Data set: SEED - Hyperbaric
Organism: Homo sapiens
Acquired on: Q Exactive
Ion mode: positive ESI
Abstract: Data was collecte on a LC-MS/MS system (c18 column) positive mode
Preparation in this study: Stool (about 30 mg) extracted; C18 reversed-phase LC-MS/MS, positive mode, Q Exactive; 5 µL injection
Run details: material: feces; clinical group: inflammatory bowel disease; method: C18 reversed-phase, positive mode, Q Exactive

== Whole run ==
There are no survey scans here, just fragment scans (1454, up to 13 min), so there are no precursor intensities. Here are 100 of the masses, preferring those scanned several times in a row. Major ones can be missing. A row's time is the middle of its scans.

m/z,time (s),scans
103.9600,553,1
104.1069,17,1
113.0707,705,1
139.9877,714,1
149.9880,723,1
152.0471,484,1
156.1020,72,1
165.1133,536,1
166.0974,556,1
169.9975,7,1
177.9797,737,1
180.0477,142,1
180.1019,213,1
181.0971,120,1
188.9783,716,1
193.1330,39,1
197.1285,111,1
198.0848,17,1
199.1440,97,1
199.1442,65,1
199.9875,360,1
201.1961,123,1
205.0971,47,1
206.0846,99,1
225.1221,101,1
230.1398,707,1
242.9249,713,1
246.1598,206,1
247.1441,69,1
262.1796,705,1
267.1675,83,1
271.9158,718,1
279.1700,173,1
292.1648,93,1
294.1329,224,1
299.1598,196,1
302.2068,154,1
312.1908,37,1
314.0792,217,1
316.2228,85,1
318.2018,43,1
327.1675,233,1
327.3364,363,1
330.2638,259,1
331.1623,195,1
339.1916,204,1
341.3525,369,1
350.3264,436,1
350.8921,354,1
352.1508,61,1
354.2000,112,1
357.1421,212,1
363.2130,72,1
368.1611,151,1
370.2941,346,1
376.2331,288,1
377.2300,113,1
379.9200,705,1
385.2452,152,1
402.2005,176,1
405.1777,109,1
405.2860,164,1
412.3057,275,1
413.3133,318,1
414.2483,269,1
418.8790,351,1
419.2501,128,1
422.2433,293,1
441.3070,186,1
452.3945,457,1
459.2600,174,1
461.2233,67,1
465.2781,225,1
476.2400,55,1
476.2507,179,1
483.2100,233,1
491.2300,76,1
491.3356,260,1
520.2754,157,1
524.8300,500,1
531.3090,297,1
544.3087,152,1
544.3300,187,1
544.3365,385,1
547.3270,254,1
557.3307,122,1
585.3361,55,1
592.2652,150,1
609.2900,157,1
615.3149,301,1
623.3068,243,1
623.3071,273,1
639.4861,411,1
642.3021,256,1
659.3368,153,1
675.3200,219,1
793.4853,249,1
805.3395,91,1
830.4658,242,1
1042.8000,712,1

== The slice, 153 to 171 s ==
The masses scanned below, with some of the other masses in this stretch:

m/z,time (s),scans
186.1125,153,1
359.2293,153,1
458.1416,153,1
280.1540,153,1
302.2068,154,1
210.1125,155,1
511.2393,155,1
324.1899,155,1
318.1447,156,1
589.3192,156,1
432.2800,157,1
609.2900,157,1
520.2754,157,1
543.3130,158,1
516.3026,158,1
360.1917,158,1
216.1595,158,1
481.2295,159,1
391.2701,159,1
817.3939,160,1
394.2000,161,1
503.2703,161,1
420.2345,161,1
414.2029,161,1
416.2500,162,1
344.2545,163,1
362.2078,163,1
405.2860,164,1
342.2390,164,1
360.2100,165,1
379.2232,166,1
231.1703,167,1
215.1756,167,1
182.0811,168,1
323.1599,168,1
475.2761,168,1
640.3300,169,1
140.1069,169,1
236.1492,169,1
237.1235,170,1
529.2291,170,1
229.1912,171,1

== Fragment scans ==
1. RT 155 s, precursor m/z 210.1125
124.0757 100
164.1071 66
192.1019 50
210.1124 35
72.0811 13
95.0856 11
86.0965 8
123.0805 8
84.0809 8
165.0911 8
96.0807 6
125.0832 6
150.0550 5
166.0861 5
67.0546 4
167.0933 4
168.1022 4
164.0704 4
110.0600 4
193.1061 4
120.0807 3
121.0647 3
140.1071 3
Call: Ion C11H16NO3+, likely [M+H]+ of C11H15NO3; structure open. Estimated probability 0.76.
Assigned peaks: 210.1124: C11H16NO3+ (precursor); 192.1019: C11H14NO2+ (H2O lost); 168.1022: C9H14NO2+ (C2H2O lost); 166.0861: C9H12NO2+ (C2H4O lost); 165.0911: C10H13O2+ (CH3NO lost); 164.1071: C10H14NO+ (CH2O2 lost); 150.0550: C8H8NO2+ (C3H8O lost); 124.0757: C7H10NO+ (C4H6O2 lost); 123.0805: C8H11O+ (C3H5NO2 lost); 96.0807: C6H10N+; 95.0856: C7H11+; 86.0965: C5H12N+; 84.0809: C5H10N+; 72.0811: C4H10N+; 67.0546: C5H7+

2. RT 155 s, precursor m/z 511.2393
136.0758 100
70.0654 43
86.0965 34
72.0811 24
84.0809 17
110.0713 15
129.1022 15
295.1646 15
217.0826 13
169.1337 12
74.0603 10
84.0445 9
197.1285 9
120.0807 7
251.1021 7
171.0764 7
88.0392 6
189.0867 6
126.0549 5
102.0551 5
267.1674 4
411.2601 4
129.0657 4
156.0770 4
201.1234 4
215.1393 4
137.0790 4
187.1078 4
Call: Tentative formulas, best first: C23H35N4O9+, score 0.16. Small ions: 171.0764 C7H11N2O3+, 169.1337 C9H17N2O+, 136.0758 C8H10NO+, 129.1022 C6H13N2O+, 120.0807 C8H10N+, 110.0713 C5H8N3+, 88.0392 C3H6NO2+, 86.0965 C5H12N+, 84.0809 C5H10N+, 84.0445 C4H6NO+, 74.0603 C3H8NO+, 72.0811 C4H10N+, 70.0654 C4H8N+. Possible markers: 136.0758 (tyrosine immonium), 110.0713 (histidine immonium), 86.0965 (leucine or isoleucine immonium).

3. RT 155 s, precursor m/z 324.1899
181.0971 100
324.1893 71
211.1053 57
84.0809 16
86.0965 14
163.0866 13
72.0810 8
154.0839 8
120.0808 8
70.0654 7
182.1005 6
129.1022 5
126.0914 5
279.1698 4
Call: Tentative composition C14H27N3NaO4+. Estimated probability 0.50.
Assigned peaks: 324.1893: C14H27N3NaO4+ (precursor); 211.1053: C8H16N2NaO3+; 181.0971: C9H13N2O2+; 163.0866: C9H11N2O+; 154.0839: C6H13NNaO2+; 129.1022: C6H13N2O+; 126.0914: C7H12NO+; 120.0808: C8H10N+; 86.0965: C5H12N+; 84.0809: C5H10N+; 72.0810: C4H10N+; 70.0654: C4H8N+

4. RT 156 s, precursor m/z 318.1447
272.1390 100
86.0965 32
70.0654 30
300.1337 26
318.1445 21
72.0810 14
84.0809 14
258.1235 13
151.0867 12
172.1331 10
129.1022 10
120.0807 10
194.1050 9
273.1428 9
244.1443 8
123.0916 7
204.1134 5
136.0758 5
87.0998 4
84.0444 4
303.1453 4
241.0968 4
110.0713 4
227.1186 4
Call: Ion C16H20N3O4+, likely [M+H]+ of C16H19N3O4; structure open. Estimated probability 0.76.
Assigned peaks: 318.1445: C16H20N3O4+ (precursor); 300.1337: C16H18N3O3+ (H2O lost); 272.1390: C15H18N3O2+ (CH2O2 lost); 258.1235: C14H16N3O2+ (C2H4O2 lost); 244.1443: C14H18N3O+ (C2H2O3 lost); 204.1134: C11H14N3O+; 151.0867: C8H11N2O+; 136.0758: C8H10NO+; 129.1022: C6H13N2O+; 123.0916: C7H11N2+; 120.0807: C8H10N+; 86.0965: C5H12N+; 84.0809: C5H10N+; 84.0444: C4H6NO+; 72.0810: C4H10N+; 70.0654: C4H8N+

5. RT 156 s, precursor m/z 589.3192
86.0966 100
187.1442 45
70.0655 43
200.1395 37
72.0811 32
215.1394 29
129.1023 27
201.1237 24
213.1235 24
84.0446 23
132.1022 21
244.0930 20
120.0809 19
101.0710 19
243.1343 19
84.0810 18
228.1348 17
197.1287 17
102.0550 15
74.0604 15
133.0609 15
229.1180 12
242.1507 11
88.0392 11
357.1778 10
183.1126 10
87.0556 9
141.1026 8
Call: Tentative formulas, best first: C25H45N6O10+, score 0.28. Small ions: 141.1026 C7H13N2O+, 132.1022 C6H14NO2+, 129.1023 C6H13N2O+, 120.0809 C8H10N+, 102.0550 C4H8NO2+, 101.0710 C4H9N2O+, 88.0392 C3H6NO2+, 87.0556 C3H7N2O+, 86.0966 C5H12N+, 84.0810 C5H10N+, 84.0446 C4H6NO+, 74.0604 C3H8NO+, 72.0811 C4H10N+, 70.0655 C4H8N+. Possible markers: 120.0809 (phenylalanine immonium), 86.0966 (leucine or isoleucine immonium), 84.0810 (lysine or pipecolate immonium).

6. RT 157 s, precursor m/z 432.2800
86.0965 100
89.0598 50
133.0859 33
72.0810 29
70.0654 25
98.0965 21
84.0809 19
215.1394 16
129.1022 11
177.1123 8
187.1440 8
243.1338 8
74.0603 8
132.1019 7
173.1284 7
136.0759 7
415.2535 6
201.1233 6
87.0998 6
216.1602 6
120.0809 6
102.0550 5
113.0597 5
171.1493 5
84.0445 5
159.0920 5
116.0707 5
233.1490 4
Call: Ion formula C18H42NO10+; adduct and structure open. Estimated probability 1.00. Class: Organooxygen compounds.
Assigned peaks: 415.2535: C18H39O10+ (NH3 lost); 216.1602: C11H22NO3+; 177.1123: C8H17O4+; 133.0859: C6H13O3+; 113.0597: C6H9O2+; 89.0598: C4H9O2+

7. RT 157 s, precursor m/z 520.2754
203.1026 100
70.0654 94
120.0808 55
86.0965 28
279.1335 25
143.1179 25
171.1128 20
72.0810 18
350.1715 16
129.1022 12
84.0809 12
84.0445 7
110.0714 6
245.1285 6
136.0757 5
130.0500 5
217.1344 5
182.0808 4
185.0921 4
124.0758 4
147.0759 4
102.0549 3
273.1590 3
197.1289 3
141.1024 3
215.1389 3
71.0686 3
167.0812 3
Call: Ion C25H38N5O7+, likely [M+H]+ of C25H37N5O7; structure open. Estimated probability 0.97. Class: Polypeptides.
Assigned peaks: 350.1715: C17H24N3O5+; 279.1335: C14H19N2O4+; 245.1285: C14H17N2O2+; 217.1344: C13H17N2O+; 203.1026: C8H15N2O4+; 182.0808: C9H12NO3+; 171.1128: C8H15N2O2+; 143.1179: C7H15N2O+; 136.0757: C8H10NO+; 130.0500: C5H8NO3+; 129.1022: C6H13N2O+; 120.0808: C8H10N+; 110.0714: C5H8N3+; 86.0965: C5H12N+; 84.0809: C5H10N+; 84.0445: C4H6NO+; 72.0810: C4H10N+; 70.0654: C4H8N+
Possible structures for C25H37N5O7 [M+H]+ (probability): CC(N)C(=O)NC(C(=O)NC(Cc1ccccc1)C(=O)N1CCCC1C(=O)NC(CO)C(=O)O)C(C)C (in silico): 0.14; something else: 0.86

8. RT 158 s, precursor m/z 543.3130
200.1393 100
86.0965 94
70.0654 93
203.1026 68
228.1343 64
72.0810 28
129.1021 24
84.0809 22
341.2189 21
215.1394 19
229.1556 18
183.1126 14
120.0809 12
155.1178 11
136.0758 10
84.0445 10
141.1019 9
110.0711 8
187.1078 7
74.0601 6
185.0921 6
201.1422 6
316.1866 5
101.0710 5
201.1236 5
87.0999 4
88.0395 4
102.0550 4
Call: Ion C24H43N6O8+, likely [M+H]+ of C24H42N6O8; structure open. Estimated probability 0.98. Class: Polypeptides.
Assigned peaks: 341.2189: C16H29N4O4+; 316.1866: C14H26N3O5+; 229.1556: C11H21N2O3+; 228.1343: C10H18N3O3+; 215.1394: C10H19N2O3+; 203.1026: C8H15N2O4+; 201.1236: C9H17N2O3+; 200.1393: C9H18N3O2+; 187.1078: C8H15N2O3+; 185.0921: C8H13N2O3+; 183.1126: C9H15N2O2+; 155.1178: C8H15N2O+; 141.1019: C7H13N2O+; 136.0758: C8H10NO+; 129.1021: C6H13N2O+; 120.0809: C8H10N+; 110.0711: C5H8N3+; 102.0550: C4H8NO2+; 101.0710: C4H9N2O+; 88.0395: C3H6NO2+; 86.0965: C5H12N+; 84.0809: C5H10N+; 84.0445: C4H6NO+; 74.0601: C3H8NO+; 72.0810: C4H10N+; 70.0654: C4H8N+

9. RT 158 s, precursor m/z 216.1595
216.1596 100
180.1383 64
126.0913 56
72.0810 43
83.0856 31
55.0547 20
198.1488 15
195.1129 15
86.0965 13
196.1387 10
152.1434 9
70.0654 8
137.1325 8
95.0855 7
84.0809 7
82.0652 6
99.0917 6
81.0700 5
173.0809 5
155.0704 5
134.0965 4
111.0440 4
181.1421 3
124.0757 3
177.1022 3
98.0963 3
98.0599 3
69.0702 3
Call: Ion formula C11H22NO3+; adduct and structure open. Estimated probability 1.00.
Assigned peaks: 216.1596: C11H22NO3+ (precursor); 198.1488: C11H20NO2+ (H2O lost); 180.1383: C11H18NO+ (2 H2O lost); 152.1434: C10H18N+ (CH2O2 + H2O lost); 137.1325: C10H17+ (CH5NO3 lost); 134.0965: C9H12N+; 126.0913: C7H12NO+ (C4H10O2 lost); 111.0440: C6H7O2+; 98.0963: C6H12N+; 98.0599: C5H8NO+; 95.0855: C7H11+; 86.0965: C5H12N+; 84.0809: C5H10N+; 83.0856: C6H11+; 82.0652: C5H8N+; 81.0700: C6H9+; 72.0810: C4H10N+; 70.0654: C4H8N+; 69.0702: C5H9+; 55.0547: C4H7+

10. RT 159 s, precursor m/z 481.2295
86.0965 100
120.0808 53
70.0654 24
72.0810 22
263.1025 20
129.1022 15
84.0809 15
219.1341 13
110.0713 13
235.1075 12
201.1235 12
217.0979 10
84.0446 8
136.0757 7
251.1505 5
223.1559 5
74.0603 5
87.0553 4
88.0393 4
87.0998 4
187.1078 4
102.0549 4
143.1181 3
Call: Ion formula C22H33N4O8+; adduct and structure open. Estimated probability 1.00. Class: Polypeptides.
Assigned peaks: 263.1025: C13H15N2O4+; 251.1505: C12H19N4O2+; 235.1075: C12H15N2O3+; 223.1559: C11H19N4O+; 219.1341: C9H19N2O4+; 217.0979: C12H13N2O2+; 201.1235: C9H17N2O3+; 136.0757: C8H10NO+; 129.1022: C6H13N2O+; 120.0808: C8H10N+; 110.0713: C5H8N3+; 88.0393: C3H6NO2+; 87.0553: C3H7N2O+; 86.0965: C5H12N+; 84.0809: C5H10N+; 84.0446: C4H6NO+; 74.0603: C3H8NO+; 72.0810: C4H10N+; 70.0654: C4H8N+

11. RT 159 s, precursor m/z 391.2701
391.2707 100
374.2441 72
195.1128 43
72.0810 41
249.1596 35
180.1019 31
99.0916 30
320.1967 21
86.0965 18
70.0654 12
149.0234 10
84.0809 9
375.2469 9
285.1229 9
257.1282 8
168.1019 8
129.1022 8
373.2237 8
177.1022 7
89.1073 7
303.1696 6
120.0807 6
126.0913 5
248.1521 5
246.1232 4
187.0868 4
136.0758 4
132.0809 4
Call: Best formula C21H34N4O3 as [M+H]+; not identified further.
Assigned peaks: 391.2707: C21H35N4O3+ (precursor); 374.2441: C21H32N3O3+ (NH3 lost); 320.1967: C17H26N3O3+ (C4H9N lost); 303.1696: C17H23N2O3+ (C4H12N2 lost); 249.1596: C14H21N2O2+; 246.1232: C13H16N3O2+; 195.1128: C10H15N2O2+; 187.0868: C11H11N2O+; 180.1019: C10H14NO2+; 177.1022: C10H13N2O+; 168.1019: C9H14NO2+; 149.0234: C8H5O3+; 136.0758: C8H10NO+; 132.0809: C9H10N+; 129.1022: C6H13N2O+; 126.0913: C7H12NO+; 120.0807: C8H10N+; 99.0916: C5H11N2+; 89.1073: C4H13N2+; 86.0965: C5H12N+; 84.0809: C5H10N+; 72.0810: C4H10N+; 70.0654: C4H8N+

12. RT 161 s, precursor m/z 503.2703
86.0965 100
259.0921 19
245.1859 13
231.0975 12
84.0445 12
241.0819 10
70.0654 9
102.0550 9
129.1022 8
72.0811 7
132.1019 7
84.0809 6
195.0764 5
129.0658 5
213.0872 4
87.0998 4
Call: Ion formula C22H39N4O9+; adduct and structure open. Estimated probability 1.00. Class: Polypeptides.
Assigned peaks: 259.0921: C10H15N2O6+; 245.1859: C12H25N2O3+; 241.0819: C10H13N2O5+; 231.0975: C9H15N2O5+; 213.0872: C9H13N2O4+; 195.0764: C9H11N2O3+; 132.1019: C6H14NO2+; 129.1022: C6H13N2O+; 129.0658: C5H9N2O2+; 102.0550: C4H8NO2+; 86.0965: C5H12N+; 84.0809: C5H10N+; 84.0445: C4H6NO+; 72.0811: C4H10N+; 70.0654: C4H8N+

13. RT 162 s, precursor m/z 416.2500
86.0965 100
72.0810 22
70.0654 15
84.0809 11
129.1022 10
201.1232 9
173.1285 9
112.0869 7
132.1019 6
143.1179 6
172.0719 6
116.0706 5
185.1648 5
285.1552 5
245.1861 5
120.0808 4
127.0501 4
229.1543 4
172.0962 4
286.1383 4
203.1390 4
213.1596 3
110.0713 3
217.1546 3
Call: Ion C18H34N5O6+, likely [M+H]+ of C18H33N5O6; structure open. Estimated probability 0.93. Class: Polypeptides.
Assigned peaks: 285.1552: C12H21N4O4+; 245.1861: C12H25N2O3+; 229.1543: C11H21N2O3+; 201.1232: C9H17N2O3+; 185.1648: C10H21N2O+; 173.1285: C8H17N2O2+; 172.0719: C6H10N3O3+; 143.1179: C7H15N2O+; 132.1019: C6H14NO2+; 129.1022: C6H13N2O+; 127.0501: C5H7N2O2+; 120.0808: C8H10N+; 116.0706: C5H10NO2+; 112.0869: C5H10N3+; 86.0965: C5H12N+; 84.0809: C5H10N+; 72.0810: C4H10N+; 70.0654: C4H8N+

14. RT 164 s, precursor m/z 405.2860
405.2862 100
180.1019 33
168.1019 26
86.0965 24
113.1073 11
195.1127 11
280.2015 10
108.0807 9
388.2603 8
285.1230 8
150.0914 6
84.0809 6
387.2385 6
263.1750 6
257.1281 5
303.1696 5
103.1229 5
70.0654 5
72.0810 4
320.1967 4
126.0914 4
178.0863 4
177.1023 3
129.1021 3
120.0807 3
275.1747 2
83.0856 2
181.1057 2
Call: Tentative composition C22H37N4O3+. Estimated probability 0.78.
Assigned peaks: 405.2862: C22H37N4O3+ (precursor); 388.2603: C22H34N3O3+ (NH3 lost); 320.1967: C17H26N3O3+ (C5H11N lost); 303.1696: C17H23N2O3+; 280.2015: C15H26N3O2+; 275.1747: C16H23N2O2+; 263.1750: C15H23N2O2+; 195.1127: C10H15N2O2+; 180.1019: C10H14NO2+; 178.0863: C10H12NO2+; 177.1023: C10H13N2O+; 168.1019: C9H14NO2+; 150.0914: C9H12NO+; 129.1021: C6H13N2O+; 126.0914: C7H12NO+; 120.0807: C8H10N+; 113.1073: C6H13N2+; 108.0807: C7H10N+; 103.1229: C5H15N2+; 86.0965: C5H12N+; 84.0809: C5H10N+; 83.0856: C6H11+; 72.0810: C4H10N+; 70.0654: C4H8N+

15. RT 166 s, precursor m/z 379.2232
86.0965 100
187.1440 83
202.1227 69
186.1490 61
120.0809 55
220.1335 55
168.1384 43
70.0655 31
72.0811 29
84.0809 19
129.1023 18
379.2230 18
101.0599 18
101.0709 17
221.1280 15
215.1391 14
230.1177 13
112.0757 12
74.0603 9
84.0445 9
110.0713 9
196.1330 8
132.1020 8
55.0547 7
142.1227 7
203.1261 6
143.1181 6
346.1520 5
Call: Ion C20H31N2O5+, likely [M+H]+ of C20H30N2O5; structure open. Estimated probability 0.96. Class: Carboxylic acids and derivatives.
Assigned peaks: 379.2230: C20H31N2O5+ (precursor); 230.1177: C14H16NO2+; 221.1280: C12H17N2O2+; 220.1335: C13H18NO2+; 215.1391: C10H19N2O3+; 202.1227: C13H16NO+; 196.1330: C11H18NO2+; 187.1440: C9H19N2O2+; 186.1490: C10H20NO2+; 168.1384: C10H18NO+; 143.1181: C7H15N2O+; 142.1227: C8H16NO+; 132.1020: C6H14NO2+; 129.1023: C6H13N2O+; 120.0809: C8H10N+; 112.0757: C6H10NO+; 101.0709: C4H9N2O+; 101.0599: C5H9O2+; 86.0965: C5H12N+; 84.0809: C5H10N+; 84.0445: C4H6NO+; 74.0603: C3H8NO+; 72.0811: C4H10N+; 70.0655: C4H8N+; 55.0547: C4H7+

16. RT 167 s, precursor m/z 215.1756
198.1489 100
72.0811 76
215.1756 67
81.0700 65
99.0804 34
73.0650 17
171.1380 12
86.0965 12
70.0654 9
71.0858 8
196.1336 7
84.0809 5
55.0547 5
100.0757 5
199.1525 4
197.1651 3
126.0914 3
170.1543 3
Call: Ion C11H23N2O2+, likely [M+H]+ of C11H22N2O2; structure open. Estimated probability 0.95.
Assigned peaks: 215.1756: C11H23N2O2+ (precursor); 198.1489: C11H20NO2+ (NH3 lost); 171.1380: C10H19O2+ (CH4N2 lost); 100.0757: C5H10NO+; 99.0804: C6H11O+; 86.0965: C5H12N+; 84.0809: C5H10N+; 81.0700: C6H9+; 73.0650: C4H9O+; 72.0811: C4H10N+; 71.0858: C5H11+; 70.0654: C4H8N+; 55.0547: C4H7+
Possible structures for C11H22N2O2 [M+H]+ (probability): CCCCCC(=O)C(=O)NCCCCN (in silico): 0.18; something else: 0.82

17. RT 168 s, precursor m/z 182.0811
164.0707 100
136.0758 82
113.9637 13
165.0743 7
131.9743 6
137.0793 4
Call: Ion C9H12NO3+, likely [M+H]+ of C9H11NO3; structure open. Estimated probability 0.90.
Assigned peaks: 164.0707: C9H10NO2+ (H2O lost); 136.0758: C8H10NO+ (CH2O2 lost)

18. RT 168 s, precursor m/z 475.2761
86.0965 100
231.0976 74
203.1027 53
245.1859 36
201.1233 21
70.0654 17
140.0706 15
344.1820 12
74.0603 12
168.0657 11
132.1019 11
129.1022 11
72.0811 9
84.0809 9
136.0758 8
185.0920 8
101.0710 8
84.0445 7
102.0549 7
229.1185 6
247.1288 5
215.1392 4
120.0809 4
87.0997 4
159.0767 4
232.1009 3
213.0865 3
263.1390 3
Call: Ion C21H39N4O8+, likely [M+H]+ of C21H38N4O8; structure open. Estimated probability 0.97.
Assigned peaks: 344.1820: C15H26N3O6+; 247.1288: C10H19N2O5+; 245.1859: C12H25N2O3+; 231.0976: C9H15N2O5+; 229.1185: C10H17N2O4+; 215.1392: C10H19N2O3+; 203.1027: C8H15N2O4+; 201.1233: C9H17N2O3+; 185.0920: C8H13N2O3+; 168.0657: C8H10NO3+; 140.0706: C7H10NO2+; 136.0758: C8H10NO+; 132.1019: C6H14NO2+; 129.1022: C6H13N2O+; 102.0549: C4H8NO2+; 101.0710: C4H9N2O+; 86.0965: C5H12N+; 84.0809: C5H10N+; 84.0445: C4H6NO+; 74.0603: C3H8NO+; 72.0811: C4H10N+; 70.0654: C4H8N+

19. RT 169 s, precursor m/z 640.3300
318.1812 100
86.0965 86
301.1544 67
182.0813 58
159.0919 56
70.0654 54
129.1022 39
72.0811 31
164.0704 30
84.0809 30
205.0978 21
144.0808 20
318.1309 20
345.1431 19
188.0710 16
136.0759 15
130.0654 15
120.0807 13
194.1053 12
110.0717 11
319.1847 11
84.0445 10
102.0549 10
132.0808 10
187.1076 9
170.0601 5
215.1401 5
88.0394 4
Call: Small ions: 159.0919 C10H11N2+, 144.0808 C10H10N+, 136.0759 C8H10NO+, 132.0808 C9H10N+, 130.0654 C9H8N+, 129.1022 C6H13N2O+, 120.0807 C8H10N+, 102.0549 C4H8NO2+, 86.0965 C5H12N+, 84.0809 C5H10N+, 84.0445 C4H6NO+, 72.0811 C4H10N+, 70.0654 C4H8N+. Possible markers: 159.0919 (tryptophan immonium), 86.0965 (leucine or isoleucine immonium), 84.0809 (lysine or pipecolate immonium).

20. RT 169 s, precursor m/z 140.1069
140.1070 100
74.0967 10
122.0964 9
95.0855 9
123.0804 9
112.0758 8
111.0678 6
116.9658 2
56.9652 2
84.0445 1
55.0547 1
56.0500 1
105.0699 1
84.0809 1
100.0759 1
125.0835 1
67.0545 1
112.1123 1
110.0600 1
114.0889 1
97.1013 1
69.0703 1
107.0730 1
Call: Ion formula C8H14NO+; adduct and structure open. Estimated probability 0.99.
Assigned peaks: 140.1070: C8H14NO+ (precursor); 123.0804: C8H11O+ (NH3 lost); 122.0964: C8H12N+ (H2O lost); 112.1123: C7H14N+ (CO lost); 112.0758: C6H10NO+ (C2H4 lost); 110.0600: C6H8NO+ (C2H6 lost); 105.0699: C8H9+ (H2O + NH3 lost); 100.0759: C5H10NO+ (C3H4 lost); 97.1013: C7H13+ (HNCO lost); 95.0855: C7H11+ (CH3NO lost); 84.0809: C5H10N+ (C3H4O lost); 84.0445: C4H6NO+ (C4H8 lost); 74.0967: C4H12N+ (C4H2O lost); 69.0703: C5H9+ (C3H5NO lost); 67.0545: C5H7+ (C3H7NO lost); 56.0500: C3H6N+ (C5H8O lost); 55.0547: C4H7+ (C4H7NO lost)

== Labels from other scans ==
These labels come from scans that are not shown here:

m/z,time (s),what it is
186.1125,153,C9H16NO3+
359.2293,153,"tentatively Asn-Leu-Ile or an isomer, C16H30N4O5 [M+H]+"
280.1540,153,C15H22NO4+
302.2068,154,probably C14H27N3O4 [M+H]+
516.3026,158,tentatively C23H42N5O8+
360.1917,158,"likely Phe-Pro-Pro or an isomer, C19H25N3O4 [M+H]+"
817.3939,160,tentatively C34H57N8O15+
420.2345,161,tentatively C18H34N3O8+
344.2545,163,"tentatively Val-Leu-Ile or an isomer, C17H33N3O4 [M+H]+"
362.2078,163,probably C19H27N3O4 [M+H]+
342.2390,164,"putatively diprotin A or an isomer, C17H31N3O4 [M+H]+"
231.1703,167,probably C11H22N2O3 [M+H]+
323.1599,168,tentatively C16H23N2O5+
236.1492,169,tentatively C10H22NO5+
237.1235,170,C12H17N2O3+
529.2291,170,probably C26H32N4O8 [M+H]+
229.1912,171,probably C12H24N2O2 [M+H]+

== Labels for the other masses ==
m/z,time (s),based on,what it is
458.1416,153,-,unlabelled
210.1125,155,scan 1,probably C11H15NO3 [M+H]+
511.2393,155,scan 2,unlabelled
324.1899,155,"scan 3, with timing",probably [M+Na]+ of the molecule that gives 302.2068 (C14H27N3O4)
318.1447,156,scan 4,probably C16H19N3O4 [M+H]+
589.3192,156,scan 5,unlabelled
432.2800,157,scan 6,C18H42NO10+
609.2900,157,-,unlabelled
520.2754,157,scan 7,probably C25H37N5O7 [M+H]+
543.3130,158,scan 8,probably C24H42N6O8 [M+H]+
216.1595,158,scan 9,C11H22NO3+
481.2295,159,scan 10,C22H33N4O8+
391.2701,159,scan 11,probably C21H34N4O3 [M+H]+
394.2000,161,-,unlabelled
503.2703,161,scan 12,C22H39N4O9+
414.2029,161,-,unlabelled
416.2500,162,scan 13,probably C18H33N5O6 [M+H]+
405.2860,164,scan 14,tentatively C22H37N4O3+
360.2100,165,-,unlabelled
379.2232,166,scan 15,probably C20H30N2O5 [M+H]+
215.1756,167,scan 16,probably C11H22N2O2 [M+H]+
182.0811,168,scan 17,probably C9H11NO3 [M+H]+
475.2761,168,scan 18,probably C21H38N4O8 [M+H]+
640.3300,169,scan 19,unlabelled
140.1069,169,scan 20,C8H14NO+

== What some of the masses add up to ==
- At 154 s, 2 masses probably come from one molecule, C14H27N3O4: 302.2068 [M+H]+ and 324.1899 [M+Na]+.